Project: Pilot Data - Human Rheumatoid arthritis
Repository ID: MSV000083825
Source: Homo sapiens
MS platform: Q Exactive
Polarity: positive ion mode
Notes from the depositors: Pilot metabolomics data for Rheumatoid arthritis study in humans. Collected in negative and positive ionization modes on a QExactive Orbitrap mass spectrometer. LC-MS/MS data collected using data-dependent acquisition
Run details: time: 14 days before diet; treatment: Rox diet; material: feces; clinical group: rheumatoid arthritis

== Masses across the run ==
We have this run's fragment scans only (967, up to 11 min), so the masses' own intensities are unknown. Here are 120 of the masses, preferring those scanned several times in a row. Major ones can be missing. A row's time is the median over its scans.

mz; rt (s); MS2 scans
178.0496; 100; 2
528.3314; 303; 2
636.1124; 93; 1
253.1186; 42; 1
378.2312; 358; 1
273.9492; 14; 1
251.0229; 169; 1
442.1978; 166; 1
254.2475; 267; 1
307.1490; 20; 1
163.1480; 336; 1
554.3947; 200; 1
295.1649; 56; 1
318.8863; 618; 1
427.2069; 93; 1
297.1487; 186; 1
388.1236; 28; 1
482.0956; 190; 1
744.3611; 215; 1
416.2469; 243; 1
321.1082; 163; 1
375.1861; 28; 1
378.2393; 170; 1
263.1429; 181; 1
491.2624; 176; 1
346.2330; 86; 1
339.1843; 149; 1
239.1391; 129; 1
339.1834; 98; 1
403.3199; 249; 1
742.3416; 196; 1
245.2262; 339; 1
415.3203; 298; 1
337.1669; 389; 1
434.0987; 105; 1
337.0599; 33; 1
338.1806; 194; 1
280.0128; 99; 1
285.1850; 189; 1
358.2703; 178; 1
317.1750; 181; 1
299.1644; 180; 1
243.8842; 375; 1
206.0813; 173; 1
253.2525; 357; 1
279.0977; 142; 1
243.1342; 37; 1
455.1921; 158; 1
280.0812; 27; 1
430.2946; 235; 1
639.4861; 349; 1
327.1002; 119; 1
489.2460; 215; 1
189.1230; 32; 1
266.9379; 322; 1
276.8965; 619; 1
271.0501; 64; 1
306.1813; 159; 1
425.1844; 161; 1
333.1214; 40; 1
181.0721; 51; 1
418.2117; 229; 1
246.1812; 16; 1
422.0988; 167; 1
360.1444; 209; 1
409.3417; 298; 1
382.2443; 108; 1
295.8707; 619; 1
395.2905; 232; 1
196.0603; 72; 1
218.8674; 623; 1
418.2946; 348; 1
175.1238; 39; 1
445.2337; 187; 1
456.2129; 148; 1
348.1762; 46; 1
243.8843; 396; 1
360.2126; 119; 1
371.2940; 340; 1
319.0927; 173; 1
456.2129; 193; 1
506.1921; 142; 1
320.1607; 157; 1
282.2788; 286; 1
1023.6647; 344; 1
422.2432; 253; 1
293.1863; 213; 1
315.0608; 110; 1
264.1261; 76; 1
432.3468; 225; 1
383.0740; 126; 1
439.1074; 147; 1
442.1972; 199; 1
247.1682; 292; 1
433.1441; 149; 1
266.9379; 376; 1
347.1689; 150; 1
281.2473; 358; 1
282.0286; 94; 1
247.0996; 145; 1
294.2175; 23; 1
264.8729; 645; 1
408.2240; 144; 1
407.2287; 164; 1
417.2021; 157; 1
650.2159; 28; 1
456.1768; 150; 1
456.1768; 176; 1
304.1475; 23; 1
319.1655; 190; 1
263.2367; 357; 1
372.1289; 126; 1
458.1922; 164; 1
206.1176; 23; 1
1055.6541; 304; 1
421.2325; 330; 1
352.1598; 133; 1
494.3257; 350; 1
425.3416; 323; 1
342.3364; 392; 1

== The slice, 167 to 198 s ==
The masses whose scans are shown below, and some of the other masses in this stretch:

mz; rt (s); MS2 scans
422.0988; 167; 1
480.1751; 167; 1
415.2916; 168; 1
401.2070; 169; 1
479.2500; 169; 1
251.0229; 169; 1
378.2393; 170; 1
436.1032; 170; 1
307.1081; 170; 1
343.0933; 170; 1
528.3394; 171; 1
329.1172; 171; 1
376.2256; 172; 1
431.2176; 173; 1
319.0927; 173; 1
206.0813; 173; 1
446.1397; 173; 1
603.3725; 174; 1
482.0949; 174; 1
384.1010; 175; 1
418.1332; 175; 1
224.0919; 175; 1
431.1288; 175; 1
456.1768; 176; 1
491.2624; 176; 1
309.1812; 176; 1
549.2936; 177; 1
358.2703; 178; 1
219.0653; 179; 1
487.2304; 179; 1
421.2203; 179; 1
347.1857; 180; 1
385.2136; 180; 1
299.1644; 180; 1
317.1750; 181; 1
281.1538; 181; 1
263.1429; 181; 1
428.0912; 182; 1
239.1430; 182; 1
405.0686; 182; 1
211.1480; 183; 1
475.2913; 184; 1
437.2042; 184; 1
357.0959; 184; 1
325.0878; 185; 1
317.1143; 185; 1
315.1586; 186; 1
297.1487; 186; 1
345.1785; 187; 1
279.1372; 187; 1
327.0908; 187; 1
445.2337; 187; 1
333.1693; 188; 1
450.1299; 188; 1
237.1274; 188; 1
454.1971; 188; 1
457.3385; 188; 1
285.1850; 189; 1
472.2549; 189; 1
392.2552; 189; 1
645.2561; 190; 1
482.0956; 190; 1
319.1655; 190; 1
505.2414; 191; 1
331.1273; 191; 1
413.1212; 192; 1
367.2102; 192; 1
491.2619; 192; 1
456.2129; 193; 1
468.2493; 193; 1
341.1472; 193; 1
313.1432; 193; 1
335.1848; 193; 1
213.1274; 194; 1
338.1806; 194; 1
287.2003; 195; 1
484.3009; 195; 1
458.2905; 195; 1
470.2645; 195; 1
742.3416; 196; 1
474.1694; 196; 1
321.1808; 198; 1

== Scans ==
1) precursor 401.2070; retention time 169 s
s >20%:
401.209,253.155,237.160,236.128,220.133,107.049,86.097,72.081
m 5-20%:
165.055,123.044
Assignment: Likely formula C22H28N2O5 ([M+H]+, ion C22H29N2O5+).
Possible structures for C22H28N2O5 [M+H]+ (probability):
- O=C(CCc1ccc(O)cc1)NCCCCNC(=O)CCc1ccc(O)c(O)c1 (in silico), p=0.22
- none of these, p=0.78
Fragment ions:
- 401.209 = precursor
- 253.155 = C13H21N2O3+
- 237.160 = C13H21N2O2+
- 236.128 = C13H18NO3+
- 220.133 = C13H18NO2+
- 165.055 = C9H9O3+
- 123.044 = C7H7O2+
- 107.049 = C7H7O+
- 86.097 = C5H12N+
- 72.081 = C4H10N+

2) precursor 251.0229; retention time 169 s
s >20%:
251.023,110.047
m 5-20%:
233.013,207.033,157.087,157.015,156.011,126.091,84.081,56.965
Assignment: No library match. No formula scored well. Neutral losses: H2O to 233.013, CO2 to 207.033.

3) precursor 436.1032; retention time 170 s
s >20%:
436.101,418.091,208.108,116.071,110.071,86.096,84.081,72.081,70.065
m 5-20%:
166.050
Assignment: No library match. No formula scored well. By mass alone: 116.071 C5H10NO2+, 110.071 C5H8N3+, 86.096 C5H12N+, 84.081 C5H10N+, 72.081 C4H10N+, 70.065 C4H8N+. Commonly read as 110.071 (histidine immonium), 86.096 (leucine or isoleucine immonium), 84.081 (lysine or pipecolate immonium), though other structures fit.

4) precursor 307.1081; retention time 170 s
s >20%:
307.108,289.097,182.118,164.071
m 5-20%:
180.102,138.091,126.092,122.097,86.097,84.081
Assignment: The ion is C18H15N2O3+. This scan alone may not settle the call.
Fragment ions:
- 307.108 = precursor
- 289.097 = C18H13N2O2+
- 164.071 = C9H10NO2+

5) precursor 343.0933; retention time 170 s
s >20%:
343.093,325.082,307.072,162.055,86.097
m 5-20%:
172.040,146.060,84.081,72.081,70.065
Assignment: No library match. Tentative formulas, best first: C17H15N2O6+ 0.42; C12H20N2NaO6S+ 0.08. Neutral losses: H2O to 325.082, 2 H2O to 307.072. By mass alone: 86.097 C5H12N+, 84.081 C5H10N+, 72.081 C4H10N+, 70.065 C4H8N+. Commonly read as 86.097 (leucine or isoleucine immonium), 84.081 (lysine or pipecolate immonium), 70.065 (proline immonium), though other structures fit.

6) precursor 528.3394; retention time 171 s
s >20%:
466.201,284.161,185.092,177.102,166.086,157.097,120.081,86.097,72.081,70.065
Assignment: Likely formula C25H45N5O7 ([M+H]+, ion C25H46N5O7+).
Fragment ions:
- 284.161 = C13H22N3O4+
- 185.092 = C8H13N2O3+
- 177.102 = C10H13N2O+
- 166.086 = C9H12NO2+
- 157.097 = C7H13N2O2+
- 120.081 = C8H10N+
- 86.097 = C5H12N+
- 72.081 = C4H10N+
- 70.065 = C4H8N+

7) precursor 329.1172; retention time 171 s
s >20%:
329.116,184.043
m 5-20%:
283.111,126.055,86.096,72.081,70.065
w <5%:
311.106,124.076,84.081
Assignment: Ion formula probably C14H21N2O5S+.
Fragment ions:
- 329.116 = precursor
- 311.106 = C14H19N2O4S+
- 283.111 = C13H19N2O3S+
- 184.043 = C8H10NO2S+
- 126.055 = C6H8NO2+
- 124.076 = C7H10NO+
- 86.096 = C5H12N+
- 84.081 = C5H10N+
- 72.081 = C4H10N+
- 70.065 = C4H8N+

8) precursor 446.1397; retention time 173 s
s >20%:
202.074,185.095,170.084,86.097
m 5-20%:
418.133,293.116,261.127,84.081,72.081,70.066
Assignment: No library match. Tentative formulas, best first: C23H26Cl2N3O2+ 0.86. Top candidate: [M+H]+ of C23H25Cl2N3O2. If C23H26Cl2N3O2+: assigned ions: 261.127 C19H17O+, 202.074 C8H13ClN3O+, 86.097 C5H12N+, 84.081 C5H10N+, 72.081 C4H10N+, 70.066 C4H8N+.

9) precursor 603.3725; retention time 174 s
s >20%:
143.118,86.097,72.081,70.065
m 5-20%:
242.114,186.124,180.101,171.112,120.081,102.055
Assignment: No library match. No formula scored well. By mass alone: 143.118 C7H15N2O+, 120.081 C8H10N+, 102.055 C4H8NO2+, 86.097 C5H12N+, 72.081 C4H10N+, 70.065 C4H8N+. Commonly read as 120.081 (phenylalanine immonium), 86.097 (leucine or isoleucine immonium), 70.065 (proline immonium), though other structures fit.

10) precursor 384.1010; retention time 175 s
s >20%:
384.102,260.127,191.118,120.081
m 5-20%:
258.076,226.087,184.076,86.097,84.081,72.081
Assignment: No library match. No formula scored well. By mass alone: 120.081 C8H10N+, 86.097 C5H12N+, 84.081 C5H10N+, 72.081 C4H10N+. Commonly read as 120.081 (phenylalanine immonium), though other structures fit.

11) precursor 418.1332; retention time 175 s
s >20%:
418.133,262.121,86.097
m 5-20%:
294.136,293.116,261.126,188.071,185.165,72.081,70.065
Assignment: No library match. No formula scored well. By mass alone: 86.097 C5H12N+, 72.081 C4H10N+, 70.065 C4H8N+. Commonly read as 86.097 (leucine or isoleucine immonium), though other structures fit.

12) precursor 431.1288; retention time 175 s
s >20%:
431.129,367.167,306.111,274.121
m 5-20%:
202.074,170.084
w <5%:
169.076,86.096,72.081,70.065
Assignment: Ion formula probably C22H19N6O2S+.
Possible structures for C22H18N6O2S [M+H]+ (probability):
- O=S(=O)(Nc1ccccn1)c1ccc(N=Nc2ccc(Nc3ccncc3)cc2)cc1 (in silico), p=0.16
- none of these, p=0.84
Fragment ions:
- 431.129 = precursor
- 367.167 = C22H19N6+
- 306.111 = C17H14N4O2+•
- 274.121 = C17H14N4+•
- 202.074 = C11H10N2O2+•
- 170.084 = C11H10N2+•
- 72.081 = C4H10N+
- 70.065 = C4H8N+

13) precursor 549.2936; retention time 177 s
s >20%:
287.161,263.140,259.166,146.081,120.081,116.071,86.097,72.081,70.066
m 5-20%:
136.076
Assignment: Likely formula C27H40N4O8 ([M+H]+, ion C27H41N4O8+).
Fragment ions:
- 287.161 = C13H23N2O5+
- 263.140 = C14H19N2O3+
- 259.166 = C12H23N2O4+
- 146.081 = C6H12NO3+
- 136.076 = C8H10NO+
- 120.081 = C8H10N+
- 116.071 = C5H10NO2+
- 86.097 = C5H12N+
- 72.081 = C4H10N+
- 70.066 = C4H8N+

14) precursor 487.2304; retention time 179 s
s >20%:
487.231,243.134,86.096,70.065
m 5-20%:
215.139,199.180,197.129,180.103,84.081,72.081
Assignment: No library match. No formula scored well. By mass alone: 86.096 C5H12N+, 84.081 C5H10N+, 72.081 C4H10N+, 70.065 C4H8N+. Commonly read as 86.096 (leucine or isoleucine immonium), 70.065 (proline immonium), though other structures fit.

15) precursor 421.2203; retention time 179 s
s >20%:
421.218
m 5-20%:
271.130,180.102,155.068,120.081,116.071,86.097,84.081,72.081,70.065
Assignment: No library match. No formula scored well. By mass alone: 120.081 C8H10N+, 116.071 C5H10NO2+, 86.097 C5H12N+, 84.081 C5H10N+, 72.081 C4H10N+, 70.065 C4H8N+. Commonly read as 120.081 (phenylalanine immonium), 86.097 (leucine or isoleucine immonium), 84.081 (lysine or pipecolate immonium), though other structures fit.

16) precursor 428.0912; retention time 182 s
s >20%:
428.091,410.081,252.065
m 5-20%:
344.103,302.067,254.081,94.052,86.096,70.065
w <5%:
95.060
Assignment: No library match. Tentative formulas, best first: C20H18N3O6S+ 0.70. Top candidate: [M+H]+ of C20H17N3O6S. If C20H18N3O6S+: fragment formulas: 410.081 C20H16N3O5S+, 344.103 C20H14N3O3+, 302.067 C15H12NO6+, 95.060 C5H7N2+, 70.065 C4H8N+. Neutral losses: H2O to 410.081.

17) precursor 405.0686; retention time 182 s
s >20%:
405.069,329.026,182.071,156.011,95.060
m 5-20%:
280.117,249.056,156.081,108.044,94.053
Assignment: Likely Nc1ccc(S(=O)(=O)Nc2ccc(S(=O)(=O)Nc3ccccn3)cc2)cc1 (C17H16N4O4S2, [M+H]+).
Possible structures for C17H16N4O4S2 [M+H]+ (probability):
- Nc1ccc(S(=O)(=O)Nc2ccc(S(=O)(=O)Nc3ccccn3)cc2)cc1, p=0.76
- none of these, p=0.24
Fragment ions:
- 405.069 = precursor
- 182.071 = C11H8N3+
- 156.081 = C11H10N+
- 156.011 = C6H6NO2S+ (piece *S(=O)(=O)c1ccc(N)cc1)
- 108.044 = C6H6NO+
- 95.060 = C5H7N2+ (piece *Nc1ccccn1)
- 94.053 = C5H6N2+•

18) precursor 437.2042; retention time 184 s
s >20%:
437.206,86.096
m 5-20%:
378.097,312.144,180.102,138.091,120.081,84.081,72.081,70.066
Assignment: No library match. No formula scored well. By mass alone: 138.091 C8H12NO+, 120.081 C8H10N+, 86.096 C5H12N+, 84.081 C5H10N+, 72.081 C4H10N+, 70.066 C4H8N+. Commonly read as 120.081 (phenylalanine immonium), 86.096 (leucine or isoleucine immonium), 84.081 (lysine or pipecolate immonium), though other structures fit.

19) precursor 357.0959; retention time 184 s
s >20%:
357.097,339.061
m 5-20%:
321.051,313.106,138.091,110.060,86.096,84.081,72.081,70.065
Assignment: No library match. Tentative formulas, best first: C11H21N2O9S+ 0.09. Neutral losses: CO2 to 313.106. By mass alone: 110.060 C6H8NO+, 86.096 C5H12N+, 84.081 C5H10N+, 72.081 C4H10N+, 70.065 C4H8N+. Commonly read as 86.096 (leucine or isoleucine immonium), 84.081 (lysine or pipecolate immonium), 70.065 (proline immonium), though other structures fit.

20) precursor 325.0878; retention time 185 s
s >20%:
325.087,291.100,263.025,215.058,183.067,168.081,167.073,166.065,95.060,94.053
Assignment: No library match. No formula scored well. Neutral losses: H2S to 291.100. By mass alone: 95.060 C5H7N2+.

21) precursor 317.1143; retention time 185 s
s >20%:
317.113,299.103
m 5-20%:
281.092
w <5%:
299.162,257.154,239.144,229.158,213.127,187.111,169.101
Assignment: Likely formula C16H16N2O5 ([M+H]+, ion C16H17N2O5+).
Fragment ions:
- 317.113 = precursor
- 299.103 = C16H15N2O4+
- 281.092 = C16H13N2O3+
- 213.127 = C15H17O+
- 187.111 = C13H15O+

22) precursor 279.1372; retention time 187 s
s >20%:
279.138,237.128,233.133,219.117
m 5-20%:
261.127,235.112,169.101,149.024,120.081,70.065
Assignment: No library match. Tentative formulas, best first: C11H23N2O4S+ 0.25. Neutral losses: H2O to 261.127, C2H2O to 237.128, CH2O2 to 233.133, C2H4O2 to 219.117. By mass alone: 169.101 C13H13+, 120.081 C8H10N+, 70.065 C4H8N+.

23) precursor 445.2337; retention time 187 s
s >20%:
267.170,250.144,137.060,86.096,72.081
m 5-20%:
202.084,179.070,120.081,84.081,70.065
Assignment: Tentatively JBIR-94, COc1cc(CCC(=O)NCCCCNC(=O)CCc2ccc(O)c(OC)c2)ccc1O (C24H32N2O6, [M+H]+).
Possible structures for C24H32N2O6 [M+H]+ (probability):
- JBIR-94, COc1cc(CCC(=O)NCCCCNC(=O)CCc2ccc(O)c(OC)c2)ccc1O, p=0.66
- none of these, p=0.34
Fragment ions:
- 267.170 = C14H23N2O3+
- 250.144 = C14H20NO3+
- 179.070 = C10H11O3+
- 137.060 = C8H9O2+
- 120.081 = C8H10N+
- 86.096 = C5H12N+
- 84.081 = C5H10N+
- 72.081 = C4H10N+
- 70.065 = C4H8N+

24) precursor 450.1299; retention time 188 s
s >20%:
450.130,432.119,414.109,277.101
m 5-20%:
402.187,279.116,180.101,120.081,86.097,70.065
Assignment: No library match. Tentative formulas, best first: C23H20N3O7+ 0.74. Top candidate: [M+H]+ of C23H19N3O7. If C23H20N3O7+: fragment formulas: 432.119 C23H18N3O6+, 414.109 C23H16N3O5+, 277.101 C22H13+, 120.081 C8H10N+, 70.065 C4H8N+. Neutral losses: H2O to 432.119, 2 H2O to 414.109.

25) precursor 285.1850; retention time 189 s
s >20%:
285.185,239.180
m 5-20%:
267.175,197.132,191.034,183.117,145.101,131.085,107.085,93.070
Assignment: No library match. No formula scored well. Neutral losses: H2O to 267.175, CH2O2 to 239.180. By mass alone: 145.101 C11H13+, 131.085 C10H11+, 107.085 C8H11+, 93.070 C7H9+.

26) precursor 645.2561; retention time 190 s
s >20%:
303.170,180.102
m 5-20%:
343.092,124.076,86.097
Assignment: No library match. No formula scored well. By mass alone: 124.076 C7H10NO+, 86.097 C5H12N+.

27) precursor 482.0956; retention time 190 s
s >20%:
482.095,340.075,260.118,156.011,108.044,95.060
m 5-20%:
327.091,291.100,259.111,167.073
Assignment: Likely formula C22H19N5O4S2 ([M+H]+, ion C22H20N5O4S2+).
Fragment ions:
- 482.095 = precursor
- 340.075 = C17H14N3O3S+
- 327.091 = C16H15N4O2S+
- 156.011 = C6H6NO2S+
- 108.044 = C6H6NO+
- 95.060 = C5H7N2+

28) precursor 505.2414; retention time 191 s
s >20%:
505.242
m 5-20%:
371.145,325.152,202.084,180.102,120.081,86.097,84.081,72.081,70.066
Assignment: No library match. No formula scored well. By mass alone: 120.081 C8H10N+, 86.097 C5H12N+, 84.081 C5H10N+, 72.081 C4H10N+, 70.066 C4H8N+. Commonly read as 120.081 (phenylalanine immonium), 86.097 (leucine or isoleucine immonium), 84.081 (lysine or pipecolate immonium), though other structures fit.

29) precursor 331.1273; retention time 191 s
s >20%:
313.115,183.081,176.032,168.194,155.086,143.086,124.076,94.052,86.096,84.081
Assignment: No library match. No formula scored well. By mass alone: 155.086 C12H11+, 143.086 C11H11+, 124.076 C7H10NO+, 86.096 C5H12N+, 84.081 C5H10N+. Commonly read as 86.096 (leucine or isoleucine immonium), 84.081 (lysine or pipecolate immonium), though other structures fit.

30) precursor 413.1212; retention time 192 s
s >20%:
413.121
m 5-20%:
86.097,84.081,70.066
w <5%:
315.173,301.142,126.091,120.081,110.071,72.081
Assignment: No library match. No formula scored well. By mass alone: 126.091 C7H12NO+, 120.081 C8H10N+, 110.071 C5H8N3+, 86.097 C5H12N+, 84.081 C5H10N+, 72.081 C4H10N+, 70.066 C4H8N+. Commonly read as 120.081 (phenylalanine immonium), 110.071 (histidine immonium), 86.097 (leucine or isoleucine immonium), though other structures fit.

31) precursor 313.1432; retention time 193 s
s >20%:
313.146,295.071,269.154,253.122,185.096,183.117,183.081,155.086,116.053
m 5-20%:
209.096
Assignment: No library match. No formula scored well. Neutral losses: CO2 to 269.154, C2H4O2 to 253.122. By mass alone: 155.086 C12H11+.

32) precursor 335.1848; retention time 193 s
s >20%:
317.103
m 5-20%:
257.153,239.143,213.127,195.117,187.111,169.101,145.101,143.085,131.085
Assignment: Likely formula C19H26O5 ([M+H]+, ion C19H27O5+).

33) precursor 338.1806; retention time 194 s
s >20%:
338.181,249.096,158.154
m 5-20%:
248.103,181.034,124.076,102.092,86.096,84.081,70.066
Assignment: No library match. No formula scored well. By mass alone: 158.154 C9H20NO+, 124.076 C7H10NO+, 102.092 C5H12NO+, 86.096 C5H12N+, 84.081 C5H10N+, 70.066 C4H8N+.

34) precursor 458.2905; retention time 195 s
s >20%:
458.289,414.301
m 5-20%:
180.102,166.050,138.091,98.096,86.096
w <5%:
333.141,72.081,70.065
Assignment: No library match. Tentative formulas, best first: C27H40NO5+ 0.56. If C27H40NO5+: fragment formulas: 414.301 C26H40NO3+, 180.102 C10H14NO2+, 166.050 C8H8NO3+, 138.091 C8H12NO+, 98.096 C6H12N+, 86.096 C5H12N+, 72.081 C4H10N+, 70.065 C4H8N+. Neutral losses: CO2 to 414.301.

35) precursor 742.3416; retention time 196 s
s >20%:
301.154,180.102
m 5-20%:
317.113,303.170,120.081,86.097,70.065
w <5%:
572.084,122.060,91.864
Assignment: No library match. No formula scored well. By mass alone: 120.081 C8H10N+, 86.097 C5H12N+, 70.065 C4H8N+.

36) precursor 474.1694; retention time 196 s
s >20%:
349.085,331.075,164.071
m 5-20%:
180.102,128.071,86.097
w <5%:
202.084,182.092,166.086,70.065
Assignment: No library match. Tentative formulas, best first: C23H28N3O6S+ 0.48. By mass alone: 128.071 C6H10NO2+, 86.097 C5H12N+.

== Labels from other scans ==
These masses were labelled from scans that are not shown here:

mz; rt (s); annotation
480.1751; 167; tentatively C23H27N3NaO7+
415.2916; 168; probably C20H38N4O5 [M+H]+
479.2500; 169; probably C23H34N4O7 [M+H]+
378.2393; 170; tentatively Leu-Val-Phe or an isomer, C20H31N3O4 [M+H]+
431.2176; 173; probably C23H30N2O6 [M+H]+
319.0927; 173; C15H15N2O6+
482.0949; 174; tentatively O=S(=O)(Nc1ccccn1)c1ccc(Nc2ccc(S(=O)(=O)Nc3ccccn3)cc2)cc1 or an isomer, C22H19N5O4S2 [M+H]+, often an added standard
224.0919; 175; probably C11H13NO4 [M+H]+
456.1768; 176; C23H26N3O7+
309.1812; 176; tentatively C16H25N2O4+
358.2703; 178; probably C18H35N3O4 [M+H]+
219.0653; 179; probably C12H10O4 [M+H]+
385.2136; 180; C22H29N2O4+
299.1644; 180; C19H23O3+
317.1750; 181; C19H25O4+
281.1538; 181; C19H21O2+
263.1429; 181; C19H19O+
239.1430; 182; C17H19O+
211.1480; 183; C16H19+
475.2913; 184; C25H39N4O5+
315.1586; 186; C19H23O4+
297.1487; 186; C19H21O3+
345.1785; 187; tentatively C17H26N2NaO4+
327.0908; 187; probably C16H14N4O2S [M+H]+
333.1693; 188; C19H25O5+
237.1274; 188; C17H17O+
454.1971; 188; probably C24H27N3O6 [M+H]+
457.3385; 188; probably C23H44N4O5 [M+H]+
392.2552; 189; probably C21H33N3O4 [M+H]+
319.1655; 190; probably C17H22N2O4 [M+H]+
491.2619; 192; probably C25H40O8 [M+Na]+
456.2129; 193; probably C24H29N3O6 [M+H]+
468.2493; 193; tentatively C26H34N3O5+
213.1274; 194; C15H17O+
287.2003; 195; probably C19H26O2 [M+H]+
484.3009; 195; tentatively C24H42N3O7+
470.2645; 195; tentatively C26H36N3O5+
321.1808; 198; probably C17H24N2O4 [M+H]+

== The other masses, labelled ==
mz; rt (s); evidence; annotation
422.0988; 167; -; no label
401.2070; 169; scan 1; probably C22H28N2O5 [M+H]+
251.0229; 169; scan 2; no label
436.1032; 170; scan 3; no label
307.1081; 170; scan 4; probably C18H15N2O3+
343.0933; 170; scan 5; no label
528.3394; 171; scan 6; probably C25H45N5O7 [M+H]+
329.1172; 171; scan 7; tentatively C14H21N2O5S+
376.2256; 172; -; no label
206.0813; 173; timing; probably [M+H-H2O]+ of the molecule that gives 224.0919 (C11H13NO4)
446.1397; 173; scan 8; no label
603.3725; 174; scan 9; no label
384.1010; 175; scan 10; no label
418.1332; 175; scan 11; no label
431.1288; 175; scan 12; tentatively C22H19N6O2S+
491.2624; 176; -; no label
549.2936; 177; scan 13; probably C27H40N4O8 [M+H]+
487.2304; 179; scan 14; no label
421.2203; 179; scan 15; no label
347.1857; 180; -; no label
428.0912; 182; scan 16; no label
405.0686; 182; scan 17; likely Nc1ccc(S(=O)(=O)Nc2ccc(S(=O)(=O)Nc3ccccn3)cc2)cc1, C17H16N4O4S2 [M+H]+, often an added standard
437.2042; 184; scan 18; no label
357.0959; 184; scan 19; no label
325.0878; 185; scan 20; no label
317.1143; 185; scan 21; probably C16H16N2O5 [M+H]+
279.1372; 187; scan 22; no label
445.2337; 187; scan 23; tentatively JBIR-94, C24H32N2O6 [M+H]+
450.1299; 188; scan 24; no label
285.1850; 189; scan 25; no label
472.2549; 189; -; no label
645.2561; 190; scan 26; no label
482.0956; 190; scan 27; probably C22H19N5O4S2 [M+H]+
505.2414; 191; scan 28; no label
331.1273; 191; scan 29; no label
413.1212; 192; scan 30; no label
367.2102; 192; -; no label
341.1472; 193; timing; probably [M+Na]+ of the molecule that gives 319.1655 (C17H22N2O4)
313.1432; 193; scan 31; no label
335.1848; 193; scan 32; probably C19H26O5 [M+H]+
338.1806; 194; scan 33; no label
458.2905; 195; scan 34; no label
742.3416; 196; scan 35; no label
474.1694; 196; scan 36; no label

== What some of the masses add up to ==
- At 175 s, 2 masses probably come from one molecule, C11H13NO4: 224.0919 [M+H]+ and 206.0813 [M+H-H2O]+.
- At 190 s, 2 masses probably come from one molecule, C17H22N2O4: 319.1655 [M+H]+ and 341.1472 [M+Na]+.